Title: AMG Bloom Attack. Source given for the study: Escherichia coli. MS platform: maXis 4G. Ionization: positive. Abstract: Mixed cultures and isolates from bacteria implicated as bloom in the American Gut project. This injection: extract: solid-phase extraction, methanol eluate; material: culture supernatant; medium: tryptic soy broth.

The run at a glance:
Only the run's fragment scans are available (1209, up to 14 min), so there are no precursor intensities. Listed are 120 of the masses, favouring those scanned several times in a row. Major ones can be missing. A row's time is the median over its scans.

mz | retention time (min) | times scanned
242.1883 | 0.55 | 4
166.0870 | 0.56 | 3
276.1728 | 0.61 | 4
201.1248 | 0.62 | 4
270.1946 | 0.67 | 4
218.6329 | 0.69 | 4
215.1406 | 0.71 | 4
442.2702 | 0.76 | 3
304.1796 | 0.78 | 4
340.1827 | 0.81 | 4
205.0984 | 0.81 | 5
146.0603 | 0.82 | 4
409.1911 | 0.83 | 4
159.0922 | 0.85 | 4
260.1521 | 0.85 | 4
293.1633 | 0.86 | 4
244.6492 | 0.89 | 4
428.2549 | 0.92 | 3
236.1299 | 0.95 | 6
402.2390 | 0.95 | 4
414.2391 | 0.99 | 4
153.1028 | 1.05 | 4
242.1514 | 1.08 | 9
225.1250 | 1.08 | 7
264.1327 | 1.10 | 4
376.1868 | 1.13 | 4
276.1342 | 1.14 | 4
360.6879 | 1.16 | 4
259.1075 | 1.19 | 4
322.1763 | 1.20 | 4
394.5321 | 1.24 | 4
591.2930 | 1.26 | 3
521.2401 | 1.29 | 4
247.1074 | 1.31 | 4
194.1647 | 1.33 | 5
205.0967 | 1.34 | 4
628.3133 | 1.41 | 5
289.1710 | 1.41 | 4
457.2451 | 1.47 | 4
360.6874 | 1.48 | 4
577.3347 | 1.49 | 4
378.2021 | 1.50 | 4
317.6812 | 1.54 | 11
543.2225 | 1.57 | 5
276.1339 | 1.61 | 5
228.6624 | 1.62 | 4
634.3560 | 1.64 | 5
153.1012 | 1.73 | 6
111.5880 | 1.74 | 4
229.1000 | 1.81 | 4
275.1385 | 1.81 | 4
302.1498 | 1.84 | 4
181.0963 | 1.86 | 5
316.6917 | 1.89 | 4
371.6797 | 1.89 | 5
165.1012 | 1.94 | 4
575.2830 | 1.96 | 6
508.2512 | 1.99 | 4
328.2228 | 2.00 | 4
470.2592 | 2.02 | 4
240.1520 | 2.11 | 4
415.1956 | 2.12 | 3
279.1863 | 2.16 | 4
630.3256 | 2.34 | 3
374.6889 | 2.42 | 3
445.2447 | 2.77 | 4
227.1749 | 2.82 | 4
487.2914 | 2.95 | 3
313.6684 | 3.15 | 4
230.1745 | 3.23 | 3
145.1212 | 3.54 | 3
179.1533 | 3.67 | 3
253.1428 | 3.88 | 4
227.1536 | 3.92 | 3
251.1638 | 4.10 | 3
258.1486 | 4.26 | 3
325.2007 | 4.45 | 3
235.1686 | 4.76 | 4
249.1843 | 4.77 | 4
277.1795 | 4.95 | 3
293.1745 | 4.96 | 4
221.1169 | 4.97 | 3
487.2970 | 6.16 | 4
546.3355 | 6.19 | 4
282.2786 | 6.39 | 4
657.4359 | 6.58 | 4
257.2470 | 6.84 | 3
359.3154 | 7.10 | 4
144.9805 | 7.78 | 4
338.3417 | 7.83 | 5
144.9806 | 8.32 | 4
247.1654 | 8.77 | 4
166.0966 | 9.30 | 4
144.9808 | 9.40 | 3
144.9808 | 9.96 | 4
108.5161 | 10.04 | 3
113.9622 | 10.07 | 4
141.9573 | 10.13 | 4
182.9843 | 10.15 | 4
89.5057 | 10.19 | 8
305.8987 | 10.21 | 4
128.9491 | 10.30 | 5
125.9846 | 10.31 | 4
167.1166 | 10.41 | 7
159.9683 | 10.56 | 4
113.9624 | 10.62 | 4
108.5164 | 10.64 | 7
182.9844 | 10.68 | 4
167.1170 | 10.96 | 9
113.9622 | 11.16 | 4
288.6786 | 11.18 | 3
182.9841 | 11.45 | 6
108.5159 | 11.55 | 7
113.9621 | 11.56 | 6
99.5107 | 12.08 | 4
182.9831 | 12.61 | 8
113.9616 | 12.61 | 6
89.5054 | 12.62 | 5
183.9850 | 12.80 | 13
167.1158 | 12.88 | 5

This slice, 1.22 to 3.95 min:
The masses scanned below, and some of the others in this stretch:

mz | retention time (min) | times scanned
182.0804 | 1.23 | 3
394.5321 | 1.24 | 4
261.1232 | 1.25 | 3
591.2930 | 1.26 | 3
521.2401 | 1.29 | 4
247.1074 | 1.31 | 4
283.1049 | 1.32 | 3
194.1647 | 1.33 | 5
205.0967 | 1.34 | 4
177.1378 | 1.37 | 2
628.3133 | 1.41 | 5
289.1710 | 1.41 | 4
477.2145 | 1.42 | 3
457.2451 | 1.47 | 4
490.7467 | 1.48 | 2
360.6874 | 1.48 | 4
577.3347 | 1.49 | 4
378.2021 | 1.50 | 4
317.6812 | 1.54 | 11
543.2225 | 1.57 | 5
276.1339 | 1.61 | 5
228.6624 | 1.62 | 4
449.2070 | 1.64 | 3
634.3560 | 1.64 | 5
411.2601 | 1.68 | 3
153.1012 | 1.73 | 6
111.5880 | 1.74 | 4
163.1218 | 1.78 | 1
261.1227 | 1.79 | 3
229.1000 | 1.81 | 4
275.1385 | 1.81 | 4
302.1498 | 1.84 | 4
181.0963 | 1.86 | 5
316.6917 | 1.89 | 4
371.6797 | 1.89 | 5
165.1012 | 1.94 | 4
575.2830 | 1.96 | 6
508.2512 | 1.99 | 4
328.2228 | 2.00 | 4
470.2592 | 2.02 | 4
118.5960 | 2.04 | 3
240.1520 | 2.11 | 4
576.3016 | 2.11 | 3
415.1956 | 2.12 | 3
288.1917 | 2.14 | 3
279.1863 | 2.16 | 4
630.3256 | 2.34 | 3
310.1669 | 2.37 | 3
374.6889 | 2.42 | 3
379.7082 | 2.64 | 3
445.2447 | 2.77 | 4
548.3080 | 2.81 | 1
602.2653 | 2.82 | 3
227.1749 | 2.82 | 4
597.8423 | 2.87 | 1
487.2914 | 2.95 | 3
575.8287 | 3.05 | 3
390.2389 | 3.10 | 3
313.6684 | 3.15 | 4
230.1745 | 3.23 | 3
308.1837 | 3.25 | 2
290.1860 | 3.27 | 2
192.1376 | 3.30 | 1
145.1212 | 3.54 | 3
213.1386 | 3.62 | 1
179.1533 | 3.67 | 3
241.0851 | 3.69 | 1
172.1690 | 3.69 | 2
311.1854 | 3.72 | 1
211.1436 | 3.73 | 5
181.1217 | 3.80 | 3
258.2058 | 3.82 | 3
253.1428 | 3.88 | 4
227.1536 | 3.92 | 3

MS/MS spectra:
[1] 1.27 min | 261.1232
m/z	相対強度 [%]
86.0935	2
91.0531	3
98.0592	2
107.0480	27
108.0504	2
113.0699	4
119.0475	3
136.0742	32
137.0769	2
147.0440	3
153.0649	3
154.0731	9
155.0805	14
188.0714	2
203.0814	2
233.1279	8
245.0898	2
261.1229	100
Level 3: C14H16N2O3 | [M+H]+ | cyclo(tyrosyl-prolyl) or isomer | O=C1C(Cc2ccc(O)cc2)N=C(O)C2CCCN12. Compound class: Organic acids and derivatives > Carboxylic acids and derivatives.
Assigned peaks:
  91.0531: C7H7+
  98.0592: C5H8NO+
  107.0480: C7H7O+
  113.0699: C5H9N2O+
  119.0475: C8H7O+
  136.0742: C8H10NO+
  147.0440: C9H7O2+
  153.0649: C7H9N2O2+
  155.0805: C7H11N2O2+
  233.1279: C13H17N2O2+ (loss of CO)
  261.1229: precursor

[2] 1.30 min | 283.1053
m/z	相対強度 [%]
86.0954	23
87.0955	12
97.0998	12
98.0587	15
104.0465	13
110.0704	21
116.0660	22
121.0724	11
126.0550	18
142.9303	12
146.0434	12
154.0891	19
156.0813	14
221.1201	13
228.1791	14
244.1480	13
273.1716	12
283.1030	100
Elutes with scan 1, and together they fit one molecule, C14H16N2O3, as [M+H]+ there and [M+Na]+ here. That would make the ion C14H16N2NaO3+.

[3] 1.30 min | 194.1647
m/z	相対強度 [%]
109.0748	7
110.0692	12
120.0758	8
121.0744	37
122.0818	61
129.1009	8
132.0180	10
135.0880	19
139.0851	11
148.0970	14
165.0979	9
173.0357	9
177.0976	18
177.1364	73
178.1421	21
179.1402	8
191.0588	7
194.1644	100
Best ion formula, uncertain: C11H20N3+. (p = 0.59).
Assigned peaks:
  109.0748: C6H9N2+ (loss of C5H11N)
  110.0692: C5H8N3+ (loss of C6H12)
  121.0744: C7H9N2+ (loss of C4H11N)
  177.1364: C11H17N2+ (loss of NH3)
  194.1644: precursor
Structure candidates for C11H19N3 [M+H]+, most likely first:
  Cc1ccc(N)c(NCCCCN)c1 (in silico), p=5%
  4-(4-ethyl-5-methyl-1H-imidazol-2-yl)piperidine, CCc1nc(C2CCNCC2)[nH]c1C, p=4%
  4-(4-amino-3-methylbutyl)-3-methylpyridin-2-amine, Cc1c(CCC(C)CN)ccnc1N, p=3%
  something else, p=88%

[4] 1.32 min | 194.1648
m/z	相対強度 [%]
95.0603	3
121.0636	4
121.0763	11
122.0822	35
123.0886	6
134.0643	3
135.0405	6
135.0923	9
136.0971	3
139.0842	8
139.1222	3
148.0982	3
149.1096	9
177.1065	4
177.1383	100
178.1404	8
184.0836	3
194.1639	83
Likely formula C11H19N3 ([M+H]+, ion C11H20N3+). (p = 0.86). Likely class: Diazines.
Assigned peaks:
  121.0763: C7H9N2+ (loss of C4H11N)
  135.0923: C8H11N2+ (loss of C3H9N)
  177.1383: C11H17N2+ (loss of NH3)
  194.1639: precursor

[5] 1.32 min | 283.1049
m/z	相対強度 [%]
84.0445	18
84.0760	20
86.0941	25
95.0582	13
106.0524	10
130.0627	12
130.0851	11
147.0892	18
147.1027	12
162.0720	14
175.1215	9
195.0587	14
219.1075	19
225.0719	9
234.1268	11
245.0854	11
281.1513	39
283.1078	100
Elutes with scan 1, and the two masses fit one molecule, C14H16N2O3, as [M+H]+ there and [M+Na]+ here. Going by this scan only: By mass alone: 84.0445 C4H6NO+.

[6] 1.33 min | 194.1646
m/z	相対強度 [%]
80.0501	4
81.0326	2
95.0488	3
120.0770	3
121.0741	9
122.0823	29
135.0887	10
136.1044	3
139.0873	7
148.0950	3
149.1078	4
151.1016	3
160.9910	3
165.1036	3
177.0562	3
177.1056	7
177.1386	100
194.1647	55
Likely formula C11H19N3 ([M+H]+, ion C11H20N3+). (p = 0.86). Likely class: Diazines.
Assigned peaks:
  121.0741: C7H9N2+ (loss of C4H11N)
  177.1386: C11H17N2+ (loss of NH3)
  194.1647: precursor

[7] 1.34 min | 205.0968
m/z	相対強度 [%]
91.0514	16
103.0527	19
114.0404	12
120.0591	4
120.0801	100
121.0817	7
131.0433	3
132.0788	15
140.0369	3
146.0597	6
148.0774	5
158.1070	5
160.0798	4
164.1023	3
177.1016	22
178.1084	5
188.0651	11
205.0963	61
[M+H]+ of C11H12N2O2; a weak lead is O=C1CNC(=O)C(Cc2ccccc2)N1 or something close to it. (p = 0.55). Likely class: Carboxylic acids and derivatives.
Assigned peaks:
  91.0514: C2H7N2O2+
  103.0527: C8H7+
  120.0801: C8H10N+ (loss of C3H3NO2)
  132.0788: C9H10N+ (loss of C2H3NO2)
  146.0597: C9H8NO+ (loss of C2H5NO)
  177.1016: C10H13N2O+ (loss of CO)
  205.0963: precursor

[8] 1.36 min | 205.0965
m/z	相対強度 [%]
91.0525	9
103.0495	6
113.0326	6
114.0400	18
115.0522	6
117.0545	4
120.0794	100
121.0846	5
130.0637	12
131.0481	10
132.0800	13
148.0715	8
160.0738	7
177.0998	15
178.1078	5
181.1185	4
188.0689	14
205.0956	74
[M+H]+ of C11H12N2O2; a weak lead is O=C1CNC(=O)C(Cc2ccccc2)N1 or something close to it. (p = 0.54). Likely class: Carboxylic acids and derivatives.
Assigned peaks:
  91.0525: C7H7+
  103.0495: C3H7N2O2+
  113.0326: C4H5N2O2+ (loss of C7H8)
  115.0522: C9H7+ (loss of C2H6N2O2)
  120.0794: C8H10N+ (loss of C3H3NO2)
  130.0637: C9H8N+ (loss of C2H5NO2)
  131.0481: C9H7O+ (loss of C2H6N2O)
  132.0800: C9H10N+ (loss of C2H3NO2)
  160.0738: C10H10NO+ (loss of CH3NO)
  177.0998: C10H13N2O+ (loss of CO)
  188.0689: C11H10NO2+ (loss of NH3)
  205.0956: precursor

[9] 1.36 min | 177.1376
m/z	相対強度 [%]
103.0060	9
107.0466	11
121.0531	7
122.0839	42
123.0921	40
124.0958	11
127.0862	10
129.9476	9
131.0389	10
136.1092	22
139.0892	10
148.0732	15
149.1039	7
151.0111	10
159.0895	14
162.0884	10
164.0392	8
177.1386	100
Elutes with scan 4, and together they fit one molecule, C11H19N3, as [M+H]+ there and [M+H-NH3]+ here. That would make the ion C11H17N2+.

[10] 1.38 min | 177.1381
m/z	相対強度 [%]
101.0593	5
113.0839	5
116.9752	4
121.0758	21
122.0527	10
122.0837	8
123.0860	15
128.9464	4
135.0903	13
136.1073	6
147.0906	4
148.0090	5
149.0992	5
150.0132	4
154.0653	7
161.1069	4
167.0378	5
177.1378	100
Appears at about the same time as scan 4, and the two masses fit one molecule, C11H19N3, as [M+H]+ there and [M+H-NH3]+ here. So this ion is probably C11H17N2+.

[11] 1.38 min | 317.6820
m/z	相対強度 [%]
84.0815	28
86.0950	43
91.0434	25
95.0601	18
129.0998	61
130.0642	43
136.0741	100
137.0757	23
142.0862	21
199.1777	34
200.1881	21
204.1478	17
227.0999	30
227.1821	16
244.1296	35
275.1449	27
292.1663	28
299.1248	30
By mass alone: 95.0601 C5H7N2+, 86.0950 C5H12N+, 84.0815 C5H10N+.

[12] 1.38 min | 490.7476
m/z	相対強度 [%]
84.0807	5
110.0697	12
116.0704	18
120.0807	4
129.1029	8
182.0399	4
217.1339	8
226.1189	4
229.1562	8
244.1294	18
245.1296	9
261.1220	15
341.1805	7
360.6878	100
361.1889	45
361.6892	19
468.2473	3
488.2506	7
By mass alone: 129.1029 C6H13N2O+, 116.0704 C5H10NO2+.

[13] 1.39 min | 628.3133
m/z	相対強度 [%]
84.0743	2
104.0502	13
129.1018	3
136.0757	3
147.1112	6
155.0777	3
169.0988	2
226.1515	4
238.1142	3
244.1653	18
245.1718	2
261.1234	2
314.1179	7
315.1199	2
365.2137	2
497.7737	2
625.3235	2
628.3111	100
Likely formula C27H45N7O8S ([M+H]+, ion C27H46N7O8S+). (p = 0.90). Likely class: Polypeptides. A better scan would help confirm this.
Assigned peaks:
  104.0502: C7H6N+
  129.1018: C6H13N2O+
  136.0757: C8H10NO+
  147.1112: C6H15N2O2+
  169.0988: C13H13+
  238.1142: C6H16N5O5+
  244.1653: C11H22N3O3+
  628.3111: precursor
Structure candidates for C27H45N7O8S [M+H]+, most likely first:
  CSCCC(NC(=O)C(C)NC(=O)C1CCC(=O)N1)C(=O)NC(C)C(=O)N1CCCC1C(=O)NC(CCCCN)C(=O)O (in silico), p=18%
  something else, p=82%

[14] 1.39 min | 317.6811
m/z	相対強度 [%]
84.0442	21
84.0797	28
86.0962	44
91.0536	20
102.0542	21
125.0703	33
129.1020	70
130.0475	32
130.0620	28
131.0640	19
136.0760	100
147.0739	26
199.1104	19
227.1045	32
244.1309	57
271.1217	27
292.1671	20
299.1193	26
By mass alone: 102.0542 C4H8NO2+, 86.0962 C5H12N+, 84.0797 C5H10N+, 84.0442 C4H6NO+.

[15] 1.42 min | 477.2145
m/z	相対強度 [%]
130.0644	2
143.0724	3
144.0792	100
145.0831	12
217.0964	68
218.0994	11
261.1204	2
Best ion formula, uncertain: C26H29N4O5+. (p = 0.67).
Assigned peaks:
  144.0792: C10H10N+
  217.0964: C12H13N2O2+

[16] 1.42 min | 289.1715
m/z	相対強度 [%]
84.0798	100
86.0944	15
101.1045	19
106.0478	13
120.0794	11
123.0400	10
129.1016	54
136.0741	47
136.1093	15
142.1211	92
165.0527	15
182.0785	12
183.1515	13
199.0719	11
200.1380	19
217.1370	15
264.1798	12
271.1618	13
By mass alone: 106.0478 C3H8NO3+, 86.0944 C5H12N+, 84.0798 C5H10N+.

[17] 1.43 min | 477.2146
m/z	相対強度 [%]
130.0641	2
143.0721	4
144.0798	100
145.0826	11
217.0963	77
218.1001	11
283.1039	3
Best ion formula, uncertain: C26H29N4O5+. (p = 0.67).
Assigned peaks:
  144.0798: C10H10N+
  217.0963: C12H13N2O2+

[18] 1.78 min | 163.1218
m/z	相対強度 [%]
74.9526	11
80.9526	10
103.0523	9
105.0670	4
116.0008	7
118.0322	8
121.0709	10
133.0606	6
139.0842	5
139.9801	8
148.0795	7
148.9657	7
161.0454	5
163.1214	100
Best ion formula, uncertain: C10H15N2+. A better scan would help confirm this.

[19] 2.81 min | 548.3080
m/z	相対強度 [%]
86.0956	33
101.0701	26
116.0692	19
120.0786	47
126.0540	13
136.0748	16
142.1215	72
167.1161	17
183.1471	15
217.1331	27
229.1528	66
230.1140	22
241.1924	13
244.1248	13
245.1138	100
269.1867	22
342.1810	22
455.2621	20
Best ion formula, uncertain: C27H42N5O7+. This ion alone may not settle the call. (p = 0.72).
Assigned peaks:
  86.0956: C5H12N+
  101.0701: C4H9N2O+
  116.0692: C5H10NO2+
  120.0786: C8H10N+
  126.0540: C6H8NO2+
  136.0748: C8H10NO+
  142.1215: C8H16NO+
  167.1161: C9H15N2O+
  183.1471: C10H19N2O+
  217.1331: C13H17N2O+
  229.1528: C11H21N2O3+
  241.1924: C18H25+
  244.1248: C5H18N5O6+
  455.2621: C25H35N4O4+ (loss of C2H7NO3)

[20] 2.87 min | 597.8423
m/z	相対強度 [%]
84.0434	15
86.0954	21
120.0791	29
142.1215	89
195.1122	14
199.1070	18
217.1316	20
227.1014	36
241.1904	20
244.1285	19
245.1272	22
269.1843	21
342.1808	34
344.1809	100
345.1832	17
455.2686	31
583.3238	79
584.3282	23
By mass alone: 86.0954 C5H12N+.

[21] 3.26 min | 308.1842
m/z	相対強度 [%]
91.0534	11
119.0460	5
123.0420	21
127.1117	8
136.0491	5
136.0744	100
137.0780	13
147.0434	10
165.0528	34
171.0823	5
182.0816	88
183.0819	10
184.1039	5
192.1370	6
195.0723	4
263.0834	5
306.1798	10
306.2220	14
C17H25NO4, [M+H]+: Tyr-C8:0 or an isomer (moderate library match). CCCCCCCC(=O)NC(Cc1ccc(O)cc1)C(=O)O. Compound class: Organic acids and derivatives / Carboxylic acids and derivatives.
Assigned peaks:
  91.0534: C7H7+
  123.0420: C7H7O2+
  127.1117: C8H15O+
  136.0744: C8H10NO+
  147.0434: C9H7O2+
  165.0528: C9H9O3+
  182.0816: C9H12NO3+

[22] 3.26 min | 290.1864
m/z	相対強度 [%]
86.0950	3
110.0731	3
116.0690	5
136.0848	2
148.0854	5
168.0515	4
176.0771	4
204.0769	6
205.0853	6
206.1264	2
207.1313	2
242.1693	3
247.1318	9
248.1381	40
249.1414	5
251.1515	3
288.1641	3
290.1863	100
Ion formula C16H24N3O2+; adduct and structure open. (p = 0.93).
Assigned peaks:
  86.0950: C5H12N+
  116.0690: C5H10NO2+
  136.0848: C7H10N3+
  148.0854: C8H10N3+
  204.0769: C10H10N3O2+ (loss of C6H14)
  206.1264: C11H16N3O+ (loss of C5H8O)
  248.1381: C13H18N3O2+ (loss of C3H6)
  290.1863: precursor

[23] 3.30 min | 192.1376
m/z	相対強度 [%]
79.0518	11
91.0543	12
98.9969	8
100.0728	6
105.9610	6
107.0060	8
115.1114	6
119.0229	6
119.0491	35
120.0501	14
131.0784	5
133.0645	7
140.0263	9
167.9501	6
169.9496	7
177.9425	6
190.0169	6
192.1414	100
Losses from the precursor: C3H9N to 133.0645. By mass alone: 91.0543 C7H7+.

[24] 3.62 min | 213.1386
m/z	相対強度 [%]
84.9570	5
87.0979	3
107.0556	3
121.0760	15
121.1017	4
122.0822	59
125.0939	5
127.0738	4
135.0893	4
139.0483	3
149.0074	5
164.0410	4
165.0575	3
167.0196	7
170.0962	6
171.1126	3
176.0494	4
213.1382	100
Likely formula C14H16N2 ([M+H]+, ion C14H17N2+). (p = 0.87).
Assigned peaks:
  121.0760: C7H9N2+ (loss of C7H8)
  121.1017: C9H13+ (loss of C5H4N2)
  135.0893: C8H11N2+ (loss of C6H6)
  170.0962: C12H12N+ (loss of C2H5N)
  213.1382: precursor

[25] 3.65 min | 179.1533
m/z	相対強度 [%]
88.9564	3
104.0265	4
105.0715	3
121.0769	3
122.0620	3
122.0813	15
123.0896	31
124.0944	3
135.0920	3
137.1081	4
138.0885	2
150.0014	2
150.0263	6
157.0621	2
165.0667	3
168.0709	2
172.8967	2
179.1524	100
Likely formula C11H18N2 ([M+H]+, ion C11H19N2+). (p = 0.82).
Assigned peaks:
  121.0769: C7H9N2+ (loss of C4H10)
  123.0896: C7H11N2+ (loss of C4H8)
  135.0920: C8H11N2+ (loss of C3H8)
  137.1081: C8H13N2+ (loss of C3H6)
  179.1524: precursor
Structure candidates for C11H18N2 [M+H]+, most likely first:
  Cc1cnc(C)c(CCC(C)C)n1, p=38%
  3,5-dimethyl-2-(3-methylbutyl)pyrazine, Cc1cnc(CCC(C)C)c(C)n1, p=11%
  2,3-dimethyl-5-(2-methylbutyl)pyrazine, CCC(C)Cc1cnc(C)c(C)n1, p=7%
  2,5-Dimethyl-3-(2-methylbutyl)pyrazine, CCC(C)Cc1nc(C)cnc1C, p=6%
  something else, p=38%

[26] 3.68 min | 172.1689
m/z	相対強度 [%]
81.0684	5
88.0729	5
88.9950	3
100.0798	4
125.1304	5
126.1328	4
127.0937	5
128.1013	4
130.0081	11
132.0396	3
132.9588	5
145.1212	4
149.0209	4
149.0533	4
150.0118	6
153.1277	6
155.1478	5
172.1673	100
Best ion formula, uncertain: C10H22NO+. A better scan would help confirm this.

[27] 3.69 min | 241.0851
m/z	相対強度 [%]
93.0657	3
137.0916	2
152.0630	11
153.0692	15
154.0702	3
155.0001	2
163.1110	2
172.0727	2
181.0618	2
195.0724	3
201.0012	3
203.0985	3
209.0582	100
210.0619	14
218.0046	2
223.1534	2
Likely formula C15H12O3 ([M+H]+, ion C15H13O3+). A better scan would help confirm this. (p = 0.85).
Assigned peaks:
  153.0692: C12H9+ (loss of C3H4O3)
  209.0582: C14H9O2+ (loss of CH4O)
Structure candidates for C15H12O3 [M+H]+, most likely first:
  Methyl 2-benzoylbenzoate, COC(=O)c1ccccc1C(=O)c1ccccc1, p=31%
  methyl 2H-benzo[f]isochromene-7-carboxylate, COC(=O)c1cccc2c3c(ccc12)=COCC=3, p=7%
  something else, p=62%

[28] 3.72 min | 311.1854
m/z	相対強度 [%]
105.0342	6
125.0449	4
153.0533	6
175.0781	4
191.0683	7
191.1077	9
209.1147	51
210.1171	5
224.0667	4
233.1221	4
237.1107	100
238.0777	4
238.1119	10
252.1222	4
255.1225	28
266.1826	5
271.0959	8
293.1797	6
Likely formula C17H26O5 ([M+H]+, ion C17H27O5+). (p = 0.77).
Assigned peaks:
  105.0342: C7H5O+
  153.0533: C8H9O3+
  209.1147: C12H17O3+
  237.1107: C13H17O4+ (loss of C4H10O)
  255.1225: C13H19O5+ (loss of C4H8)

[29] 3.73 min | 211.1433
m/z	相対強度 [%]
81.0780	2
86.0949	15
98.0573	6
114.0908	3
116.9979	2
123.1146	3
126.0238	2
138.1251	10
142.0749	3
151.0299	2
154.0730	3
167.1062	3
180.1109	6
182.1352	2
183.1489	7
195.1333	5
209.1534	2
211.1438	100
[M+H]+ of C11H18N2O2; a weak lead is Cyclo(proline-leucine), CC(C)CC1NC(=O)C2CCCN2C1=O or something close to it.

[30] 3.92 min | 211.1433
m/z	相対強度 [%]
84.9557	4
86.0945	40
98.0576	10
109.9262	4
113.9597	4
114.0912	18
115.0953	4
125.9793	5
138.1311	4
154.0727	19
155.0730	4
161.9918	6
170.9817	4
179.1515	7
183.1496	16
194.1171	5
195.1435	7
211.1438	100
[M+H]+ of C11H18N2O2; a weak lead is Cyclo(proline-leucine), CC(C)CC1NC(=O)C2CCCN2C1=O or something close to it. (p = 0.58). Likely class: Carboxylic acids and derivatives.
Assigned peaks:
  86.0945: C5H12N+
  114.0912: C6H12NO+ (loss of C5H7NO)
  183.1496: C10H19N2O+ (loss of CO)
  194.1171: C11H16NO2+ (loss of NH3)
  211.1438: precursor

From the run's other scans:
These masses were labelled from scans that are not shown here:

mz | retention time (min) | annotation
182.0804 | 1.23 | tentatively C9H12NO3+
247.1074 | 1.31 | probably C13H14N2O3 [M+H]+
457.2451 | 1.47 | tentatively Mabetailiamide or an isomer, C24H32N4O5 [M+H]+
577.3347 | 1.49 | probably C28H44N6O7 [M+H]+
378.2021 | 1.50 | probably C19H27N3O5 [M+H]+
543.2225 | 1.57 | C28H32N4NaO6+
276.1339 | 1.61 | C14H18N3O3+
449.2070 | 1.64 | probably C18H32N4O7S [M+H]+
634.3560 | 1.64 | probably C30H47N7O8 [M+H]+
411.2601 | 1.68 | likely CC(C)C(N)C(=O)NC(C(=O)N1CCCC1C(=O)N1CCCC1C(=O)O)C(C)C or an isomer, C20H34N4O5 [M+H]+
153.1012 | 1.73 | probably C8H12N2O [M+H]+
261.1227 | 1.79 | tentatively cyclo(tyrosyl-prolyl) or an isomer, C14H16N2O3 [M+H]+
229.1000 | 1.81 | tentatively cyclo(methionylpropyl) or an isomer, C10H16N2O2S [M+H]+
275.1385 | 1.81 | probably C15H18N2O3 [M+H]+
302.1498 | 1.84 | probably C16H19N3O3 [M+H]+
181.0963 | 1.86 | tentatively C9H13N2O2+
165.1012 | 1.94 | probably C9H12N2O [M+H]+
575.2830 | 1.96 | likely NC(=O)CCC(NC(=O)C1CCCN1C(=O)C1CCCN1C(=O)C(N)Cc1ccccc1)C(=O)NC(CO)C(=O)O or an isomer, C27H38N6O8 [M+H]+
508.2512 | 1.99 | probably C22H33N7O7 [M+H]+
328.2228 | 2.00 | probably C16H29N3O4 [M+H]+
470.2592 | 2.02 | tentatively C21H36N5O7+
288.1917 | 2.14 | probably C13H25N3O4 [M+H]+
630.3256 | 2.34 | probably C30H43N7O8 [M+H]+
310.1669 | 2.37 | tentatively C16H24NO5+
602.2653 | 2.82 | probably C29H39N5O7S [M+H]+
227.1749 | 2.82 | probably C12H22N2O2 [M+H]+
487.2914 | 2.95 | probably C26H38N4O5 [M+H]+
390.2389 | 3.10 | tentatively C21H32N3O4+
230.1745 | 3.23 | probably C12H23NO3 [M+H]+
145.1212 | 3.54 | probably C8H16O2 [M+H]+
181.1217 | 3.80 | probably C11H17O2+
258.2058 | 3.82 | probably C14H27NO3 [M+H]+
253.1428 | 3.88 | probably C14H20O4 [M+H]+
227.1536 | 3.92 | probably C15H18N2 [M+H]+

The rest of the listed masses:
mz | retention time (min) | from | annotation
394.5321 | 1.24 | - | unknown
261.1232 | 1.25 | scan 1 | tentatively cyclo(tyrosyl-prolyl) or an isomer, C14H16N2O3 [M+H]+
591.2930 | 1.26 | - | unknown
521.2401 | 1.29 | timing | probably [2M+H]+ of the molecule that gives 261.1232 (tentatively cyclo(tyrosyl-prolyl) or an isomer)
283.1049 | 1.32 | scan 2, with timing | probably [M+Na]+ of the molecule that gives 261.1232 (tentatively cyclo(tyrosyl-prolyl) or an isomer)
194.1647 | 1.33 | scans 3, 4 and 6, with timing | probably [M+NH4]+ of the molecule that gives 177.1378 (C11H16N2)
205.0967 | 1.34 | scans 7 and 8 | tentatively O=C1CNC(=O)C(Cc2ccccc2)N1 or an isomer, C11H12N2O2 [M+H]+
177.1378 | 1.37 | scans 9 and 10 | probably C11H16N2 [M+H]+
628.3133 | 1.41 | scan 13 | probably C27H45N7O8S [M+H]+
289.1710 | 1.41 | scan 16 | unknown
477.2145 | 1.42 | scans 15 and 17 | tentatively C26H29N4O5+
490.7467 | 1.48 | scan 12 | unknown
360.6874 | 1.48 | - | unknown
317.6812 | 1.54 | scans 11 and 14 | unknown
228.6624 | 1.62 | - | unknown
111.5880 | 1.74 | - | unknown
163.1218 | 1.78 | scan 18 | tentatively C10H15N2+
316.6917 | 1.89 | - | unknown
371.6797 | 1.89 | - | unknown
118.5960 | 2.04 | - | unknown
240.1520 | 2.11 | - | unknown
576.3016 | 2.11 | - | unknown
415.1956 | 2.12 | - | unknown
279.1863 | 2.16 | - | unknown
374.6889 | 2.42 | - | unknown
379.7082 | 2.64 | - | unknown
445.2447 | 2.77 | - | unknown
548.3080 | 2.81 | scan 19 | tentatively C27H42N5O7+
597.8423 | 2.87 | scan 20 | unknown
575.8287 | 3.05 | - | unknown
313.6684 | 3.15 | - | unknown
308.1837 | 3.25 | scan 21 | tentatively Tyr-C8:0 or an isomer, C17H25NO4 [M+H]+
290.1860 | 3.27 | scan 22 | C16H24N3O2+
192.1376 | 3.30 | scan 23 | unknown
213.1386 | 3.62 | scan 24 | probably C14H16N2 [M+H]+
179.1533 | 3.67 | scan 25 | probably C11H18N2 [M+H]+
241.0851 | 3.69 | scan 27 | probably C15H12O3 [M+H]+
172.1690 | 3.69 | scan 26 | tentatively C10H22NO+
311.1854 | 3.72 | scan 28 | probably C17H26O5 [M+H]+
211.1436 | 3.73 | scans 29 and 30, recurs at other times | tentatively Cyclo(proline-leucine) or an isomer, C11H18N2O2 [M+H]+ (perhaps background, or a peak's tail)

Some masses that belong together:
- At 1.25 min, 3 masses probably come from one molecule, tentatively cyclo(tyrosyl-prolyl) or an isomer (C14H16N2O3): 261.1232 [M+H]+, 283.1049 [M+Na]+ and 521.2401 [2M+H]+.
- At 1.37 min, 2 masses probably come from one molecule, C11H16N2: 177.1378 [M+H]+ and 194.1647 [M+NH4]+.